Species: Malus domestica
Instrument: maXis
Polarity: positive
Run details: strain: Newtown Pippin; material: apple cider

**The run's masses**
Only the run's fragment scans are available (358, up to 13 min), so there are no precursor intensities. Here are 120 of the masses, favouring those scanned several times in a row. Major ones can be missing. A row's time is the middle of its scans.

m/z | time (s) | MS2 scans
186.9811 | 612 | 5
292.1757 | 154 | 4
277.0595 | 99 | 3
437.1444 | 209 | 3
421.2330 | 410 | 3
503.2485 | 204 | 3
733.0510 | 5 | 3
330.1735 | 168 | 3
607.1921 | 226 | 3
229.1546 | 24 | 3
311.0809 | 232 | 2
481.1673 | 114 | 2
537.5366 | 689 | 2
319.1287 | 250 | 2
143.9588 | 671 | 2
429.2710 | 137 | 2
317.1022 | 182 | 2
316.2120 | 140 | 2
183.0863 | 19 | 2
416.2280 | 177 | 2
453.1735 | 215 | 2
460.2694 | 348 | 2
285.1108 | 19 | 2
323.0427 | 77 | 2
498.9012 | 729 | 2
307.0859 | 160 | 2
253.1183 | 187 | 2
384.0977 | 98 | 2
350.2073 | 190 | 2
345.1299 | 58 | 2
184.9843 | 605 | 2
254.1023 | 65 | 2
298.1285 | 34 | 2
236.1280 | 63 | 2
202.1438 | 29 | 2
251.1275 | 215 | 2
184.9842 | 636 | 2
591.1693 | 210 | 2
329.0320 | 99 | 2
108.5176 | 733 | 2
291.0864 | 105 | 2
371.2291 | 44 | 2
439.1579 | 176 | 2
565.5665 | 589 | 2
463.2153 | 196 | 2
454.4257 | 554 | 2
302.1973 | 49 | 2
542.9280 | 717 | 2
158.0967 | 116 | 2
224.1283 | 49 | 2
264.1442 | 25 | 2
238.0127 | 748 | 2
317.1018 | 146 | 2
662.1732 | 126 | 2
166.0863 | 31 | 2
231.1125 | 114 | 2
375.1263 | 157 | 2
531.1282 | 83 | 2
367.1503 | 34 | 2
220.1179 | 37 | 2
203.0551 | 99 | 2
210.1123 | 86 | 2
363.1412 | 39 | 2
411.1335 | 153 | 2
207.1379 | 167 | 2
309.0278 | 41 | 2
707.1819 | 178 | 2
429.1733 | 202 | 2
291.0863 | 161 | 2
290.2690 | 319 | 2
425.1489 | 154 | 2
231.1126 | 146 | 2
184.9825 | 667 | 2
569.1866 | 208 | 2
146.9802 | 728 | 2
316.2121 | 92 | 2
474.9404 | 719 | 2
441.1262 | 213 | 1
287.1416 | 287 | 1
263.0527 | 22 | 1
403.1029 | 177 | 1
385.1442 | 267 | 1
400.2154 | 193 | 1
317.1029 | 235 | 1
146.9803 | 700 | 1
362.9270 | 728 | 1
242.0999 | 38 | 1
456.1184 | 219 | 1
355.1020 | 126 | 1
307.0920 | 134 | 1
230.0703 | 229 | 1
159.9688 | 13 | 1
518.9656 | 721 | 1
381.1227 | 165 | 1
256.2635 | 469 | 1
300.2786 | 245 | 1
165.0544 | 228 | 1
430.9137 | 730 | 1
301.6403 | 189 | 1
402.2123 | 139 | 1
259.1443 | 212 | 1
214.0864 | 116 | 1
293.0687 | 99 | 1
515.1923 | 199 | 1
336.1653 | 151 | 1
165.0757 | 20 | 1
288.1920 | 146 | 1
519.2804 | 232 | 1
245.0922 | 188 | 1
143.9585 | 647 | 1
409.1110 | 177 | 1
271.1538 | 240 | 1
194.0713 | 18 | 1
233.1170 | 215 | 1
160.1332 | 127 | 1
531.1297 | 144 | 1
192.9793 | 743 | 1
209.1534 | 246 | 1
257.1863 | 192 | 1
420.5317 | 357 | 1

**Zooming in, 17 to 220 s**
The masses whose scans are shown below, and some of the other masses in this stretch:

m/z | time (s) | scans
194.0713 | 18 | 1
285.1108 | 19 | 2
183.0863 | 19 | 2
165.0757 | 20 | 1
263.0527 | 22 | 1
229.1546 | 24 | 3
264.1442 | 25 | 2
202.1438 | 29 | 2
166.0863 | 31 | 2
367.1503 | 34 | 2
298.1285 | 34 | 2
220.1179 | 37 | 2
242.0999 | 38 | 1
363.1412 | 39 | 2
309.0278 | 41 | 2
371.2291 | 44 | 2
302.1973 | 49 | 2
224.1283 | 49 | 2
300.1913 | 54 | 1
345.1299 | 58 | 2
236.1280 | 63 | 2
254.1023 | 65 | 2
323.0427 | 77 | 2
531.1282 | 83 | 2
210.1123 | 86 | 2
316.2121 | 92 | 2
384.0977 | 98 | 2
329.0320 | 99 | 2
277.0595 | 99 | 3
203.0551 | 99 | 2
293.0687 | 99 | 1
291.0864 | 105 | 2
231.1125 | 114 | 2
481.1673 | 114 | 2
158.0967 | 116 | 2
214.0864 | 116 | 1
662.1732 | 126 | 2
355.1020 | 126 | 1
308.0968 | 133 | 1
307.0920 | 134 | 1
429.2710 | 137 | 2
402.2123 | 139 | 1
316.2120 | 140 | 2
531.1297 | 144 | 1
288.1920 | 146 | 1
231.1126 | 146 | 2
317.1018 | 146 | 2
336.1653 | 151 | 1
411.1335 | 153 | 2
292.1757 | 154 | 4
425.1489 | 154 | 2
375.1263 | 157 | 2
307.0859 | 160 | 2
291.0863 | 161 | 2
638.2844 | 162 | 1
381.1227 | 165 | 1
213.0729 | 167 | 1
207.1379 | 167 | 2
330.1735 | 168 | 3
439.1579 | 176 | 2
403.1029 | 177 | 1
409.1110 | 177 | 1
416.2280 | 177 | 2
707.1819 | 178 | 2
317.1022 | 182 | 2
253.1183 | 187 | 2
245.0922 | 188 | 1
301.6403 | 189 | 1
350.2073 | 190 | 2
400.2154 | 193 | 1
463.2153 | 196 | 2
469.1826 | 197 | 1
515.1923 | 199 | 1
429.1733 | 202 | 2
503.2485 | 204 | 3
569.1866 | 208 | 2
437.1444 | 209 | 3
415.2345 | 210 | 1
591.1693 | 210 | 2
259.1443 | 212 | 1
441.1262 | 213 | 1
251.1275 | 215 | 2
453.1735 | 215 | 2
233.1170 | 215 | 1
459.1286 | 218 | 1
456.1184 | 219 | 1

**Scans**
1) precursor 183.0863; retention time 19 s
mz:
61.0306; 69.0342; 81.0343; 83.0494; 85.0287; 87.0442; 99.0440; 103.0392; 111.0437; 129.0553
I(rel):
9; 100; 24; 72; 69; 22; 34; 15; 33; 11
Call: Formula C6H14O6, ion [M+H]+. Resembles Mannitol (OC(CO)C(O)C(O)C(O)CO) but not peak for peak; possibly an isomer. Compound class: Organic oxygen compounds > Organooxygen compounds.
Assigned peaks:
69.0342 C4H5O+
81.0343 C5H5O+
83.0494 C5H7O+
85.0287 C4H5O2+
87.0442 C4H7O2+
99.0440 C5H7O2+
103.0392 C4H7O3+
111.0437 C6H7O2+
129.0553 C6H9O3+ (loss of 3 H2O)

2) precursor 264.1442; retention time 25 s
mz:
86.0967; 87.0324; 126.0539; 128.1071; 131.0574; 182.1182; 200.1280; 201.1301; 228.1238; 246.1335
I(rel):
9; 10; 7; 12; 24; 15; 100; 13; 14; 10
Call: Ion C11H22NO6+, likely [M+H]+ of C11H21NO6; structure open. Confidence 0.98. Likely class: Carboxylic acids and derivatives.
Chance of each structure for C11H21NO6 [M+H]+:
CC(C)CC(NCC(=O)C(O)C(O)CO)C(=O)O: 0.19
CC(C)CC(NCC1(O)OCC(O)C1O)C(=O)O (in silico): 0.16
other: 0.65
Assigned peaks:
86.0967 C5H12N+
126.0539 C6H8NO2+
128.1071 C7H14NO+
182.1182 C10H16NO2+
200.1280 C10H18NO3+ (loss of CH2O2 + H2O)
246.1335 C11H20NO5+ (loss of H2O)

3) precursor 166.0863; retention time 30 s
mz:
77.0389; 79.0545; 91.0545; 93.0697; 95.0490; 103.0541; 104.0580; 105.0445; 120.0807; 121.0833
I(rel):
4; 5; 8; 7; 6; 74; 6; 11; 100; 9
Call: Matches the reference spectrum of Phenylalanine. Formula C9H11NO2, ion [M+H]+, structure NC(Cc1ccccc1)C(=O)O. (Organic acids and derivatives > Carboxylic acids and derivatives).
Assigned peaks:
79.0545 C6H7+ (*c1ccccc1)
91.0545 C7H7+ benzyl/tropylium
93.0697 C7H9+ (*Cc1ccccc1)
95.0490 C6H7O+ (loss of C3H5NO)
103.0541 C8H7+ (loss of CH5NO2)
120.0807 C8H10N+ phenylalanine immonium

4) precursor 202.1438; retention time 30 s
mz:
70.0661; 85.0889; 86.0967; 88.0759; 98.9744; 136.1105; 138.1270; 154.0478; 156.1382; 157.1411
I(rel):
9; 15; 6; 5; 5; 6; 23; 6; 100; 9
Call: Ion C10H20NO3+, likely [M+H]+ of C10H19NO3; structure open. Confidence 0.96. Likely class: Carboxylic acids and derivatives.
Chance of each structure for C10H19NO3 [M+H]+:
CC(=O)C(C)NC(CC(C)C)C(=O)O (in silico): 0.08
CCC(C)C(NC(C)C(C)=O)C(=O)O (in silico): 0.07
other: 0.85
Assigned peaks:
86.0967 C5H12N+
88.0759 C4H10NO+
138.1270 C9H16N+ (loss of CH2O2 + H2O)
156.1382 C9H18NO+ (loss of CH2O2)

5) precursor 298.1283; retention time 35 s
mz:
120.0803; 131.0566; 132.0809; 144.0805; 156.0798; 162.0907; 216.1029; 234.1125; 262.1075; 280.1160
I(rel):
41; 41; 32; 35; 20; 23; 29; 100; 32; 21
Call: Ion C14H20NO6+, likely [M+H]+ of C14H19NO6; structure open. Confidence 0.98. Likely class: Carboxylic acids and derivatives.
Chance of each structure for C14H19NO6 [M+H]+:
O=C(O)C(Cc1ccccc1)NCC1(O)OCC(O)C1O: 0.28
O=CC(NC(Cc1ccccc1)C(=O)O)C(O)C(O)CO (in silico): 0.05
O=C(O)C(Cc1ccccc1)N=CC(O)C(O)C(O)CO (in silico): 0.03
other: 0.64
Assigned peaks:
120.0803 C8H10N+
132.0809 C9H10N+
144.0805 C10H10N+
156.0798 C11H10N+
162.0907 C10H12NO+
234.1125 C13H16NO3+ (loss of CH2O2 + H2O)
262.1075 C14H16NO4+ (loss of 2 H2O)

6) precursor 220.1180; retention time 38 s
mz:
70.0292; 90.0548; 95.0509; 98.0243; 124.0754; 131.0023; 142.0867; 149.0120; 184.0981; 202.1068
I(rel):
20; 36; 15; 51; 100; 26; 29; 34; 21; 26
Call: Best structure, with high confidence: pantothenic acid, CC(C)(CO)C(O)C(=O)NCCC(=O)O (C9H17NO5, [M+H]+). Confidence 0.91. Likely class: Organooxygen compounds.
Chance of each structure for C9H17NO5 [M+H]+:
pantothenic acid, CC(C)(CO)C(O)C(=O)NCCC(=O)O: 0.91
other: 0.09
Assigned peaks:
70.0292 C3H4NO+
90.0548 C3H8NO2+
98.0243 C4H4NO2+
124.0754 C7H10NO+
142.0867 C7H12NO2+ (loss of C2H6O3)
202.1068 C9H16NO4+ (loss of H2O)

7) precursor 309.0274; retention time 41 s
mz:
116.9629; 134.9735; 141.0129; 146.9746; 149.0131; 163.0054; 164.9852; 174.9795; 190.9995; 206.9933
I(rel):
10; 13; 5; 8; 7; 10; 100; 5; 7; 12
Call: Reads as metal adduct ion. Confidence 0.59.

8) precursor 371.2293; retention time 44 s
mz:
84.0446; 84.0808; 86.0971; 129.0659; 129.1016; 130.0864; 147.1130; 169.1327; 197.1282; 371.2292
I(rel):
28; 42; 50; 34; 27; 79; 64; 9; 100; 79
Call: Level 3: related to the [M+H]+ ion of PyroGlu-Pro-Lys, NCCCCC(NC(=O)C1CCCN1C(=O)C1CCC(=O)N1)C(=O)O, with +CH4 (+16.0313 Da). Formula C17H30N4O5, [M+H]+. The formula is firmer than the structure.
Assigned peaks:
84.0446 C4H6NO+
84.0808 C5H10N+
86.0971 C5H12N+
129.1016 C6H13N2O+
130.0864 C6H12NO2+
147.1130 C6H15N2O2+
197.1282 C10H17N2O2+
371.2292 C17H31N4O5+ (precursor)

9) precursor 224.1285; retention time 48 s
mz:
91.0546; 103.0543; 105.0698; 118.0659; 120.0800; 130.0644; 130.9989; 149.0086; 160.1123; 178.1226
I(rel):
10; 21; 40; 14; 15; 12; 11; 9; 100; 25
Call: Composition C12H18NO3+; not identified further. Confidence 1.00. Likely class: Carboxylic acids and derivatives.
Assigned peaks:
91.0546 C7H7+
103.0543 C8H7+
105.0698 C8H9+
118.0659 C8H8N+
120.0800 C8H10N+
130.0644 C9H8N+
160.1123 C11H14N+ (loss of CH2O2 + H2O)
178.1226 C11H16NO+ (loss of CH2O2)

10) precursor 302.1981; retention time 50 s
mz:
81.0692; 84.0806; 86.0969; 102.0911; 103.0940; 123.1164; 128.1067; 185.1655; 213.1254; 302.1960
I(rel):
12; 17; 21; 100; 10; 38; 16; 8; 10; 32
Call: Composition C15H28NO5+; not identified further. Confidence 0.94.
Chance of each structure for C15H27NO5 [M+H]+:
CC1(C)CC(OC(=O)CCC(=O)O)CC(C)(C)N1CCO: 0.15
other: 0.85
Assigned peaks:
81.0692 C6H9+
84.0806 C5H10N+
86.0969 C5H12N+
102.0911 C5H12NO+
123.1164 C9H15+
128.1067 C7H14NO+
302.1960 C15H28NO5+ (precursor)

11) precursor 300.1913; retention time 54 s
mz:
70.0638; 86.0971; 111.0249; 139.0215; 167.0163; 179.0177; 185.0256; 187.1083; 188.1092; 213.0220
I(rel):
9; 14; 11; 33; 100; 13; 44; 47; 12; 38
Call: Composition C14H26N3O4+; not identified further. This scan alone may not settle the call. Much of the strong signal is not assigned to this ion.

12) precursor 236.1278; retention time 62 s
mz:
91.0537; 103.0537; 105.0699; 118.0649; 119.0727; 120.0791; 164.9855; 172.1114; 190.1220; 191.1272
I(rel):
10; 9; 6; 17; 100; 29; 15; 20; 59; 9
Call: Ion C13H18NO3+, likely [M+H]+ of C13H17NO3; structure open. Confidence 0.92. Likely class: Carboxylic acids and derivatives.
Chance of each structure for C13H17NO3 [M+H]+:
CC(=O)C(C)NC(Cc1ccccc1)C(=O)O (in silico): 0.19
other: 0.81
Assigned peaks:
91.0537 C7H7+
103.0537 C8H7+
105.0699 C8H9+
118.0649 C8H8N+
119.0727 C8H9N+•
172.1114 C12H14N+ (loss of CH2O2 + H2O)
190.1220 C12H16NO+ (loss of CH2O2)

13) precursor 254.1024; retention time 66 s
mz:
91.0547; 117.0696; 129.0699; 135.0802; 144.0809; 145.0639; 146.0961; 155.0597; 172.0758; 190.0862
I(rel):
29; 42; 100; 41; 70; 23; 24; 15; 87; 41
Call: Ion C12H16NO5+, likely [M+H]+ of C12H15NO5; structure open. Confidence 0.99.
Assigned peaks:
91.0547 C7H7+
117.0696 C9H9+
129.0699 C10H9+
135.0802 C9H11O+
144.0809 C10H10N+
145.0639 C10H9O+
146.0961 C10H12N+
172.0758 C11H10NO+
190.0862 C11H12NO2+ (loss of CH2O2 + H2O)

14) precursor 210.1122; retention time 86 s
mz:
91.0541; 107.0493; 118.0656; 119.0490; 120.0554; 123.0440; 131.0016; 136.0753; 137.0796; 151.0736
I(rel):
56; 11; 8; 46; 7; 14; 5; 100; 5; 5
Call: Best structure, with high confidence: Tyrosine ethyl ester, CCOC(=O)C(N)Cc1ccc(O)cc1 (C11H15NO3, [M+H]+). Confidence 0.93. Likely class: Carboxylic acids and derivatives.
Chance of each structure for C11H15NO3 [M+H]+:
Tyrosine ethyl ester, CCOC(=O)C(N)Cc1ccc(O)cc1: 0.93
other: 0.07
Assigned peaks:
91.0541 C7H7+ benzyl/tropylium
107.0493 C7H7O+ hydroxybenzyl
118.0656 C8H8N+ (loss of C3H8O3)
119.0490 C8H7O+ (loss of C3H9NO2)
123.0440 C7H7O2+ (loss of C4H9NO)
136.0753 C8H10NO+ tyrosine immonium

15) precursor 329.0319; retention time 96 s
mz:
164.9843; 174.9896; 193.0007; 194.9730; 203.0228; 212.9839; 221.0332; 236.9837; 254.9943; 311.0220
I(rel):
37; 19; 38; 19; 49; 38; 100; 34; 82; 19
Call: Reads as metal adduct ion. Confidence 0.58.

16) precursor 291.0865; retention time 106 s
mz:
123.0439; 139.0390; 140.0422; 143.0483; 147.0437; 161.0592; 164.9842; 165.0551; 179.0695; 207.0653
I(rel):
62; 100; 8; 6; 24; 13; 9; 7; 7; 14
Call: Level 2: epicatechin | C15H14O6 | [M+H]+ | c1(O)ccc(C2Oc3cc(O)cc(O)c3CC2O)cc1O Alternative with the same formula: 3`,4,4`,5,7-Pentahydroxyflavan (Oc1cc(O)c2c(c1)OC(c1ccc(O)c(O)c1)CC2O). (Phenylpropanoids and polyketides / Flavonoids).
Assigned peaks:
123.0439 C7H7O2+
139.0390 C7H7O3+
143.0483 C10H7O+
147.0437 C9H7O2+
161.0592 C10H9O2+
165.0551 C9H9O3+
179.0695 C10H11O3+
207.0653 C11H11O4+ (loss of C4H4O2)

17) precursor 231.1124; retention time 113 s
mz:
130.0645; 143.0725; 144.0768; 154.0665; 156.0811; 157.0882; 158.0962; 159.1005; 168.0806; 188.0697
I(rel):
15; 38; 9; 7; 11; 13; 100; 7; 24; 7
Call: C13H14N2O2, seen as [M+H]+. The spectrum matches Tetrahydroharman-3-carboxylic acid, CC1NC(C(=O)O)Cc2c1[nH]c1ccccc21 (MSI level 2). (Alkaloids and derivatives > Harmala alkaloids).
Assigned peaks:
130.0645 C9H8N+ indolylmethyl (quinolinium)
143.0725 C10H9N+•
156.0811 C11H10N+ (loss of C2H5NO2)
157.0882 C11H11N+•
158.0962 C11H12N+ (loss of C2H3NO2)
168.0806 C12H10N+ (loss of CH5NO2)
188.0697 C11H10NO2+ (loss of C2H5N)

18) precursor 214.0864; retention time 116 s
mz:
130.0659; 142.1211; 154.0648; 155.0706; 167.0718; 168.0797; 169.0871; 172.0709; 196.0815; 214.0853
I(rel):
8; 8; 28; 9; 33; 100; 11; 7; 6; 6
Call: Elutes with scan 17, and together they fit one molecule, C13H14N2O2, as [M+H]+ there and [M+H-NH3]+ here. That would make the ion C13H12NO2+.
Assigned peaks:
130.0659 C9H8N+ (loss of C4H4O2)
154.0648 C11H8N+ (loss of C2H4O2)
167.0718 C12H9N+•
168.0797 C12H10N+ (loss of CH2O2)
214.0853 C13H12NO2+ (precursor)

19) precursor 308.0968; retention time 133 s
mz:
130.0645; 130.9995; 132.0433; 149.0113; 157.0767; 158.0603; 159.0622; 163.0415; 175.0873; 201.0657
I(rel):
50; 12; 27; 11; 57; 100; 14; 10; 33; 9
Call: Tentative composition C14H15N2O6+. What was isolated is the M+1 isotope of that ion. Confidence 0.70.

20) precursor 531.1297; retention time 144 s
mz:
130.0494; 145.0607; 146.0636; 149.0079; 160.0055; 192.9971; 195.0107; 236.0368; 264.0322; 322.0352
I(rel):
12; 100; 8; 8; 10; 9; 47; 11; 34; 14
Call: Low-mass fragments fit 145.0607 C5H9N2O3+, 130.0494 C5H8NO3+. No formula scored well. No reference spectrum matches.

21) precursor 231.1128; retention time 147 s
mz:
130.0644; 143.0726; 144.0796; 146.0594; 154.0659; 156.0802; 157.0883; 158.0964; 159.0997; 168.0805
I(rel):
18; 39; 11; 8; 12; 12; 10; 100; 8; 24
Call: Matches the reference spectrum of Tetrahydroharman-3-carboxylic acid. Formula C13H14N2O2, ion [M+H]+, structure CC1NC(C(=O)O)Cc2c1[nH]c1ccccc21. (Alkaloids and derivatives > Harmala alkaloids).
Assigned peaks:
130.0644 C9H8N+ indolylmethyl (quinolinium)
143.0726 C10H9N+•
146.0594 C9H8NO+ (loss of C4H7NO)
154.0659 C11H8N+ (loss of C2H7NO2)
156.0802 C11H10N+ (loss of C2H5NO2)
157.0883 C11H11N+•
158.0964 C11H12N+ (loss of C2H3NO2)
168.0805 C12H10N+ (loss of CH5NO2)

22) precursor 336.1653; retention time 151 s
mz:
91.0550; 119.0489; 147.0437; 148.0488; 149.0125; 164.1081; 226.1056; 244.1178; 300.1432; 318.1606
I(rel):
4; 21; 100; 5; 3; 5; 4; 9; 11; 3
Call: Ion C14H26NO8+, likely [M+H]+ of C14H25NO8; structure open. This scan alone may not settle the call. Confidence 0.91.
Assigned peaks:
119.0489 C8H7O+
147.0437 C9H7O2+
244.1178 C11H18NO5+ (loss of C3H8O3)
300.1432 C14H22NO6+ (loss of 2 H2O)

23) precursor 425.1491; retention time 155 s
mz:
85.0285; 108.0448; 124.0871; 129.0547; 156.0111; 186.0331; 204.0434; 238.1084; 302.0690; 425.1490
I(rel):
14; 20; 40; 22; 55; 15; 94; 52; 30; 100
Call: Ion C18H25N4O6S+, likely [M+H]+ of C18H24N4O6S; structure open. Confidence 0.93. Likely class: Benzene and substituted derivatives.
Chance of each structure for C18H24N4O6S [M+H]+:
Cc1cc(C)nc(NS(=O)(=O)c2ccc(NC3OC(C)C(O)C(O)C3O)cc2)n1 (in silico): 0.22
other: 0.78
Assigned peaks:
85.0285 C4H5O2+
108.0448 C6H6NO+
124.0871 C6H10N3+
129.0547 C6H9O3+
156.0111 C6H6NO2S+
302.0690 C12H16NO6S+
425.1490 C18H25N4O6S+ (precursor)

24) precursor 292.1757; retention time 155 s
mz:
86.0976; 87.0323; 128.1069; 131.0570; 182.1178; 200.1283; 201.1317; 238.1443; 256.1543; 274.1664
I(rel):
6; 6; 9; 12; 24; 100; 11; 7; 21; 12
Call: Ion C13H26NO6+, likely [M+H]+ of C13H25NO6; structure open. Confidence 0.72.
Assigned peaks:
128.1069 C7H14NO+
182.1178 C10H16NO2+
200.1283 C10H18NO3+ (loss of C3H8O3)
238.1443 C13H20NO3+ (loss of 3 H2O)
256.1543 C13H22NO4+ (loss of 2 H2O)

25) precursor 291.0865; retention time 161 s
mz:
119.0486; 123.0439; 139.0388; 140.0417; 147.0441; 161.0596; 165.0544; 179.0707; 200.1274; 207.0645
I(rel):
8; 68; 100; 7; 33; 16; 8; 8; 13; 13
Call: Neutral formula C15H14O6 ([M+H]+); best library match epicatechin, SMILES c1(O)cc(C2Oc3cc(O)cc(O)c3CC2O)ccc1O. The spectrum does not separate it from 3`,4,4`,5,7-Pentahydroxyflavan (Oc1cc(O)c2c(c1)OC(c1ccc(O)c(O)c1)CC2O). Belongs to Phenylpropanoids and polyketides / Flavonoids.
Assigned peaks:
119.0486 C8H7O+
123.0439 C7H7O2+
139.0388 C7H7O3+
147.0441 C9H7O2+
161.0596 C10H9O2+
165.0544 C9H9O3+
179.0707 C10H11O3+
207.0645 C11H11O4+ (loss of C4H4O2)

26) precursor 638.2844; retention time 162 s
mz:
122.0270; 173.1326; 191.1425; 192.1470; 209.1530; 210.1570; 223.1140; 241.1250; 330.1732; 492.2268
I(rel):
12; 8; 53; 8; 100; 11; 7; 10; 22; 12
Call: Precursor loses C6H10O4 to 492.2268. Low-mass fragments fit 173.1326 C13H17+. No formula scored well. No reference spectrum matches.

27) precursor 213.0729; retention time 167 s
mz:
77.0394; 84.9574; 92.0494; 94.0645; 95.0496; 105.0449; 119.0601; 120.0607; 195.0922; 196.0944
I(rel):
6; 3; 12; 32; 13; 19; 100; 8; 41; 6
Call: Low-mass fragments fit 119.0601 C7H7N2+, 105.0449 C6H5N2+, 94.0645 C6H8N+, 92.0494 C6H6N+. No formula scored well. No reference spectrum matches.

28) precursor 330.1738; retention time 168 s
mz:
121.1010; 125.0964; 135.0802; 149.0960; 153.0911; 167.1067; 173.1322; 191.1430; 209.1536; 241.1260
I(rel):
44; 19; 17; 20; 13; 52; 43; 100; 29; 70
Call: Composition C16H28NO4S+; not identified further. Confidence 1.00.
Assigned peaks:
121.1010 C9H13+
125.0964 C8H13O+
135.0802 C9H11O+
149.0960 C10H13O+
153.0911 C9H13O2+
167.1067 C10H15O2+
173.1322 C13H17+
191.1430 C13H19O+
209.1536 C13H21O2+
241.1260 C13H21O2S+ (loss of C3H7NO2)

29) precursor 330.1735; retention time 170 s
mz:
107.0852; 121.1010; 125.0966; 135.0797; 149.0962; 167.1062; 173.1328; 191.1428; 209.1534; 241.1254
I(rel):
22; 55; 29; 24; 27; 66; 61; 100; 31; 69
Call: Composition C16H28NO4S+; not identified further. Confidence 1.00.
Assigned peaks:
107.0852 C8H11+
121.1010 C9H13+
125.0966 C8H13O+
135.0797 C9H11O+
149.0962 C10H13O+
167.1062 C10H15O2+
173.1328 C13H17+
191.1428 C13H19O+
209.1534 C13H21O2+
241.1254 C13H21O2S+ (loss of C3H7NO2)

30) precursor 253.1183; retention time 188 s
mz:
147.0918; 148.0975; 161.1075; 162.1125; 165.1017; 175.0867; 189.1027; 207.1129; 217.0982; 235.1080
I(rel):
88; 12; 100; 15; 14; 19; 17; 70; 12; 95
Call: Ion C12H17N2O4+, likely [M+H]+ of C12H16N2O4; structure open. Confidence 1.00. Likely class: Diazines.
Chance of each structure for C12H16N2O4 [M+H]+:
3-ethyl-2,5-pyrazinedipropanoic acid, CCc1nc(CCC(=O)O)cnc1CCC(=O)O: 0.43
Cc1nc(CCC(=O)O)c(C)nc1CCC(=O)O: 0.11
O=C(O)CCCc1cnc(CCCC(=O)O)cn1 (in silico): 0.03
other: 0.43
Assigned peaks:
147.0918 C9H11N2+
161.1075 C10H13N2+ (loss of C2H4O4)
165.1017 C9H13N2O+ (loss of C3H4O3)
175.0867 C10H11N2O+ (loss of C2H6O3)
189.1027 C11H13N2O+ (loss of CH2O2 + H2O)
207.1129 C11H15N2O2+ (loss of CH2O2)
235.1080 C12H15N2O3+ (loss of H2O)

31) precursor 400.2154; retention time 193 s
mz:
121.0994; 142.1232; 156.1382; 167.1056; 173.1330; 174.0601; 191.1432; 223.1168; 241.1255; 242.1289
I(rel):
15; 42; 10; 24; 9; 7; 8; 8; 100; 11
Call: Low-mass fragments fit 173.1330 C13H17+, 156.1382 C9H18NO+. No formula scored well. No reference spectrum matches.

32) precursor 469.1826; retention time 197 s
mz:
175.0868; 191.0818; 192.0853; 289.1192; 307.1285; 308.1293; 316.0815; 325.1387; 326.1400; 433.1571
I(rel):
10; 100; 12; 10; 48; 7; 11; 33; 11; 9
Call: Tentative composition C21H29N2O10+. Confidence 0.85.
Assigned peaks:
175.0868 C10H11N2O+
191.0818 C10H11N2O2+
307.1285 C15H19N2O5+
325.1387 C15H21N2O6+

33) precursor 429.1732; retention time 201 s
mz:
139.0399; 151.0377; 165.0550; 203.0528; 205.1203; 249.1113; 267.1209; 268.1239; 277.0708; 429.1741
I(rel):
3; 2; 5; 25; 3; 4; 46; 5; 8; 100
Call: Ion C18H30NaO10+, likely [M+Na]+ of C18H30O10; structure open. Confidence 0.97.
Assigned peaks:
165.0550 C9H9O3+
203.0528 C6H12NaO6+
205.1203 C11H18NaO2+
267.1209 C12H20NaO5+
429.1741 C18H30NaO10+ (precursor)

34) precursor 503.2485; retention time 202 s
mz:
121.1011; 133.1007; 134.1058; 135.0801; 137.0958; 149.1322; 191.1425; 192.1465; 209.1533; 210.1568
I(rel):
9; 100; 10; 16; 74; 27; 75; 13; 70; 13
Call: Ion C24H39O11+, likely [M+H]+ of C24H38O11; structure open. Confidence 0.98. Likely class: Fatty Acyls.
Chance of each structure for C24H38O11 [M+H]+:
Eriojaposide A, CC1=CC(=O)CC(C)(C)C1C=CC(C)OC1OC(COC2OCC(O)C(O)C2O)C(O)C(O)C1O: 0.27
CC1=CC(=O)CC(C)(C)C1C=CC(C)OC1OC(COC2OC(CO)C(O)C2O)C(O)C(O)C1O: 0.10
3-Oxo-alpha-ionol 9-[apiosyl-(1->6)-glucoside], CC1=CC(=O)CC(C)(C)C1C=CC(C)OC1OC(COC2OCC(O)(CO)C2O)C(O)C(O)C1O: 0.08
other: 0.55
Assigned peaks:
121.1011 C9H13+
133.1007 C10H13+
135.0801 C9H11O+
137.0958 C9H13O+
149.1322 C11H17+
191.1425 C13H19O+
209.1533 C13H21O2+

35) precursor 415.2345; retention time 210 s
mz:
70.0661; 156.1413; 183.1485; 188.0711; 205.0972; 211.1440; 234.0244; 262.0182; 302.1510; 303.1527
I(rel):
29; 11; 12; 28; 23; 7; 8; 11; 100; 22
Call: [M+H]+ of C22H30N4O4; a weak lead is CCC(C)C(N)C(=O)N1CCCC1C(=O)NC(Cc1c[nH]c2ccccc12)C(=O)O or something close to it. Confidence 0.52. Likely class: Carboxylic acids and derivatives.
Chance of each structure for C22H30N4O4 [M+H]+:
CCC(C)C(N)C(=O)N1CCCC1C(=O)NC(Cc1c[nH]c2ccccc12)C(=O)O: 0.24
CC(C)CC(N)C(=O)N1CCCC1C(=O)NC(Cc1c[nH]c2ccccc12)C(=O)O: 0.16
other: 0.60
Assigned peaks:
183.1485 C10H19N2O+
188.0711 C11H10NO2+
205.0972 C11H13N2O2+
211.1440 C11H19N2O2+

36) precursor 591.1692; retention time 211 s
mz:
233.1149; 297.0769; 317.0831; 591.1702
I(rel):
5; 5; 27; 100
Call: Ion C26H32NaO14+, likely [M+Na]+ of C26H32O14; structure open. Confidence 0.98.
Assigned peaks:
233.1149 C12H18NaO3+
317.0831 C11H18NaO9+
591.1702 C26H32NaO14+ (precursor)

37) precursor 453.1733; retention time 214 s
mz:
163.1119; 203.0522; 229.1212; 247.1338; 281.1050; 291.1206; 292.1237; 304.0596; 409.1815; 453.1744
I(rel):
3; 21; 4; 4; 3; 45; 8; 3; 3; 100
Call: Ion C20H30NaO10+, likely [M+Na]+ of C20H30O10; structure open. Confidence 0.98.
Assigned peaks:
163.1119 C11H15O+
203.0522 C6H12NaO6+
229.1212 C15H17O2+
291.1206 C14H20NaO5+
409.1815 C19H30NaO8+ (loss of CO2)
453.1744 C20H30NaO10+ (precursor)

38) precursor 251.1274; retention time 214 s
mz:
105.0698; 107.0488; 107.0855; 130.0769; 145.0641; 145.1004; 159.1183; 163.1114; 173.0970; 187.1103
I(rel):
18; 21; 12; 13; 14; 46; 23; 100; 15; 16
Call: Ion C14H19O4+, likely [M+H]+ of C14H18O4; structure open. Confidence 0.74.
Assigned peaks:
105.0698 C8H9+
107.0488 C7H7O+
107.0855 C8H11+
130.0769 C10H10+•
145.0641 C10H9O+
145.1004 C11H13+
163.1114 C11H15O+ (loss of C3H4O3)

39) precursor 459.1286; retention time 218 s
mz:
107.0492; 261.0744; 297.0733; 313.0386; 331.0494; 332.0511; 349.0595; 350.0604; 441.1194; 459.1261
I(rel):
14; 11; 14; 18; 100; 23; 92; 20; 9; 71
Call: Composition C21H24NaO10+; not identified further. Much of the strong signal is not assigned to this ion.

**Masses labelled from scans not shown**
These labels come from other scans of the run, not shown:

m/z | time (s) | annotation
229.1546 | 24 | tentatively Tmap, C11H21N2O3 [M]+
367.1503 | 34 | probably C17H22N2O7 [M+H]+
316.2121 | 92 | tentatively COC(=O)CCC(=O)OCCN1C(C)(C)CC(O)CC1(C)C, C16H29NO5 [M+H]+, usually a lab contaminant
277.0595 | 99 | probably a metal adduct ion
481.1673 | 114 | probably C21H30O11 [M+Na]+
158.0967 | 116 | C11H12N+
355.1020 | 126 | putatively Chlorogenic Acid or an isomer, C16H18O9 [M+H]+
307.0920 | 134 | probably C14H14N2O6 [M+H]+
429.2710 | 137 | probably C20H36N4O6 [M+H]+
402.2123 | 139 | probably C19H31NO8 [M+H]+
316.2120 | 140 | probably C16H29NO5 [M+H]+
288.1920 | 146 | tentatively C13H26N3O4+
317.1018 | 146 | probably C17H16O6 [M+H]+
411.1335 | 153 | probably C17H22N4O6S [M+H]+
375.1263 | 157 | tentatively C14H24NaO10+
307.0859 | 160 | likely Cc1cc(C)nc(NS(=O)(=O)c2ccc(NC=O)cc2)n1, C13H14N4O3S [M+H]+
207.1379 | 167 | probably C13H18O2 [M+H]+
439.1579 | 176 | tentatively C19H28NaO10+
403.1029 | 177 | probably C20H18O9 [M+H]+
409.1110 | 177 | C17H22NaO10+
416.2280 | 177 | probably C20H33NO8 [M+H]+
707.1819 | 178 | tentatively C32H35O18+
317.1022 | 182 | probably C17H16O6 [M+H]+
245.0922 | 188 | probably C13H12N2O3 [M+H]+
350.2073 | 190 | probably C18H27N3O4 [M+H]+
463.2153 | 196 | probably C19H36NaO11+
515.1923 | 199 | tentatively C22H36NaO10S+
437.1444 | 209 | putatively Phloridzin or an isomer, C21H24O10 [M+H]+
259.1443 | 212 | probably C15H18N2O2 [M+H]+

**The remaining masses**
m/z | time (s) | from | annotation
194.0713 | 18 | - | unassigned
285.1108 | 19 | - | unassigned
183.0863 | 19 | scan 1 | tentatively Mannitol or an isomer, C6H14O6 [M+H]+
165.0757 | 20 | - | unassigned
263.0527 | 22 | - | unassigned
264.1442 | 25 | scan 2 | probably C11H21NO6 [M+H]+
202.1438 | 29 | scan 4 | probably C10H19NO3 [M+H]+
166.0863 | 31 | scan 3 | putatively Phenylalanine, C9H11NO2 [M+H]+
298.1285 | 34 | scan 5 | probably C14H19NO6 [M+H]+
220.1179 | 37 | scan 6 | pantothenic acid, C9H17NO5 [M+H]+
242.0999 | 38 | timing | probably [M+Na]+ of the molecule that gives 220.1179 (pantothenic acid)
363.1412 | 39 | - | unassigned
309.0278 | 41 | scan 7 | probably a metal adduct ion
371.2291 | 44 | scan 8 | probably C17H30N4O5 [M+H]+
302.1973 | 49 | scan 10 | C15H28NO5+
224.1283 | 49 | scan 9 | C12H18NO3+
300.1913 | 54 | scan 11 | probably C14H26N3O4+ (the spectrum may be mixed)
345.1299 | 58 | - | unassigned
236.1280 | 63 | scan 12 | probably C13H17NO3 [M+H]+
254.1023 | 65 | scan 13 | probably C12H15NO5 [M+H]+
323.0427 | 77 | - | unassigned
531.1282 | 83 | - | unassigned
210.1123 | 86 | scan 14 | Tyrosine ethyl ester, C11H15NO3 [M+H]+
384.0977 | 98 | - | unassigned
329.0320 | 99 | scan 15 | probably a metal adduct ion
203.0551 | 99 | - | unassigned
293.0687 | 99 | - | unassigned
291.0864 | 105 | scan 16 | putatively epicatechin or an isomer, C15H14O6 [M+H]+
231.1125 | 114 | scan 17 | putatively Tetrahydroharman-3-carboxylic acid, C13H14N2O2 [M+H]+
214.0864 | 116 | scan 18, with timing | probably [M+H-NH3]+ of the molecule that gives 231.1125 (putatively Tetrahydroharman-3-carboxylic acid)
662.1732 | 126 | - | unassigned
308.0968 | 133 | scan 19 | perhaps an isotope peak of C14H15N2O6+
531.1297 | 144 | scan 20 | unassigned
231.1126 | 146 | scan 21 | putatively Tetrahydroharman-3-carboxylic acid, C13H14N2O2 [M+H]+
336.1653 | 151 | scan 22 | probably C14H25NO8 [M+H]+
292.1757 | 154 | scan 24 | probably C13H25NO6 [M+H]+
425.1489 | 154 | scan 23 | probably C18H24N4O6S [M+H]+
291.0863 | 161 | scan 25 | putatively epicatechin or an isomer, C15H14O6 [M+H]+
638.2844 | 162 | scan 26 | unassigned
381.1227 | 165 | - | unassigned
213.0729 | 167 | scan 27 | unassigned
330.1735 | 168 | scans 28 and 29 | C16H28NO4S+
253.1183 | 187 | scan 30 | probably C12H16N2O4 [M+H]+
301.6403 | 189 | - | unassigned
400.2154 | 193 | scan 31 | unassigned
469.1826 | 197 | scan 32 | tentatively C21H29N2O10+
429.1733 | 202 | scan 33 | probably C18H30O10 [M+Na]+
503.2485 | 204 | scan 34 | probably C24H38O11 [M+H]+
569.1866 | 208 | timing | probably [M+H]+ of the molecule that gives 591.1693 (C26H32O14)
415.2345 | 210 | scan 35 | tentatively CCC(C)C(N)C(=O)N1CCCC1C(=O)NC(Cc1c[nH]c2ccccc12)C(=O)O or an isomer, C22H30N4O4 [M+H]+
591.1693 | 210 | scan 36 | probably C26H32O14 [M+Na]+
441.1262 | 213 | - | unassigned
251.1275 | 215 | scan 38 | probably C14H18O4 [M+H]+
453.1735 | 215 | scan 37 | probably C20H30O10 [M+Na]+
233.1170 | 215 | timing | probably [M+H-H2O]+ of the molecule that gives 251.1275 (C14H18O4)
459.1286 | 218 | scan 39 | probably C21H24NaO10+ (the spectrum may be mixed)
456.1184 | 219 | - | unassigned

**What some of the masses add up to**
- At 37 s, 2 masses probably come from one molecule, pantothenic acid (C9H17NO5): 220.1179 [M+H]+ and 242.0999 [M+Na]+.
- At 114 s, 2 masses probably come from one molecule, putatively Tetrahydroharman-3-carboxylic acid (C13H14N2O2): 231.1125 [M+H]+ and 214.0864 [M+H-NH3]+.
- At 210 s, 2 masses probably come from one molecule, C26H32O14: 591.1693 [M+Na]+ and 569.1866 [M+H]+.
- At 215 s, 2 masses probably come from one molecule, C14H18O4: 251.1275 [M+H]+ and 233.1170 [M+H-H2O]+.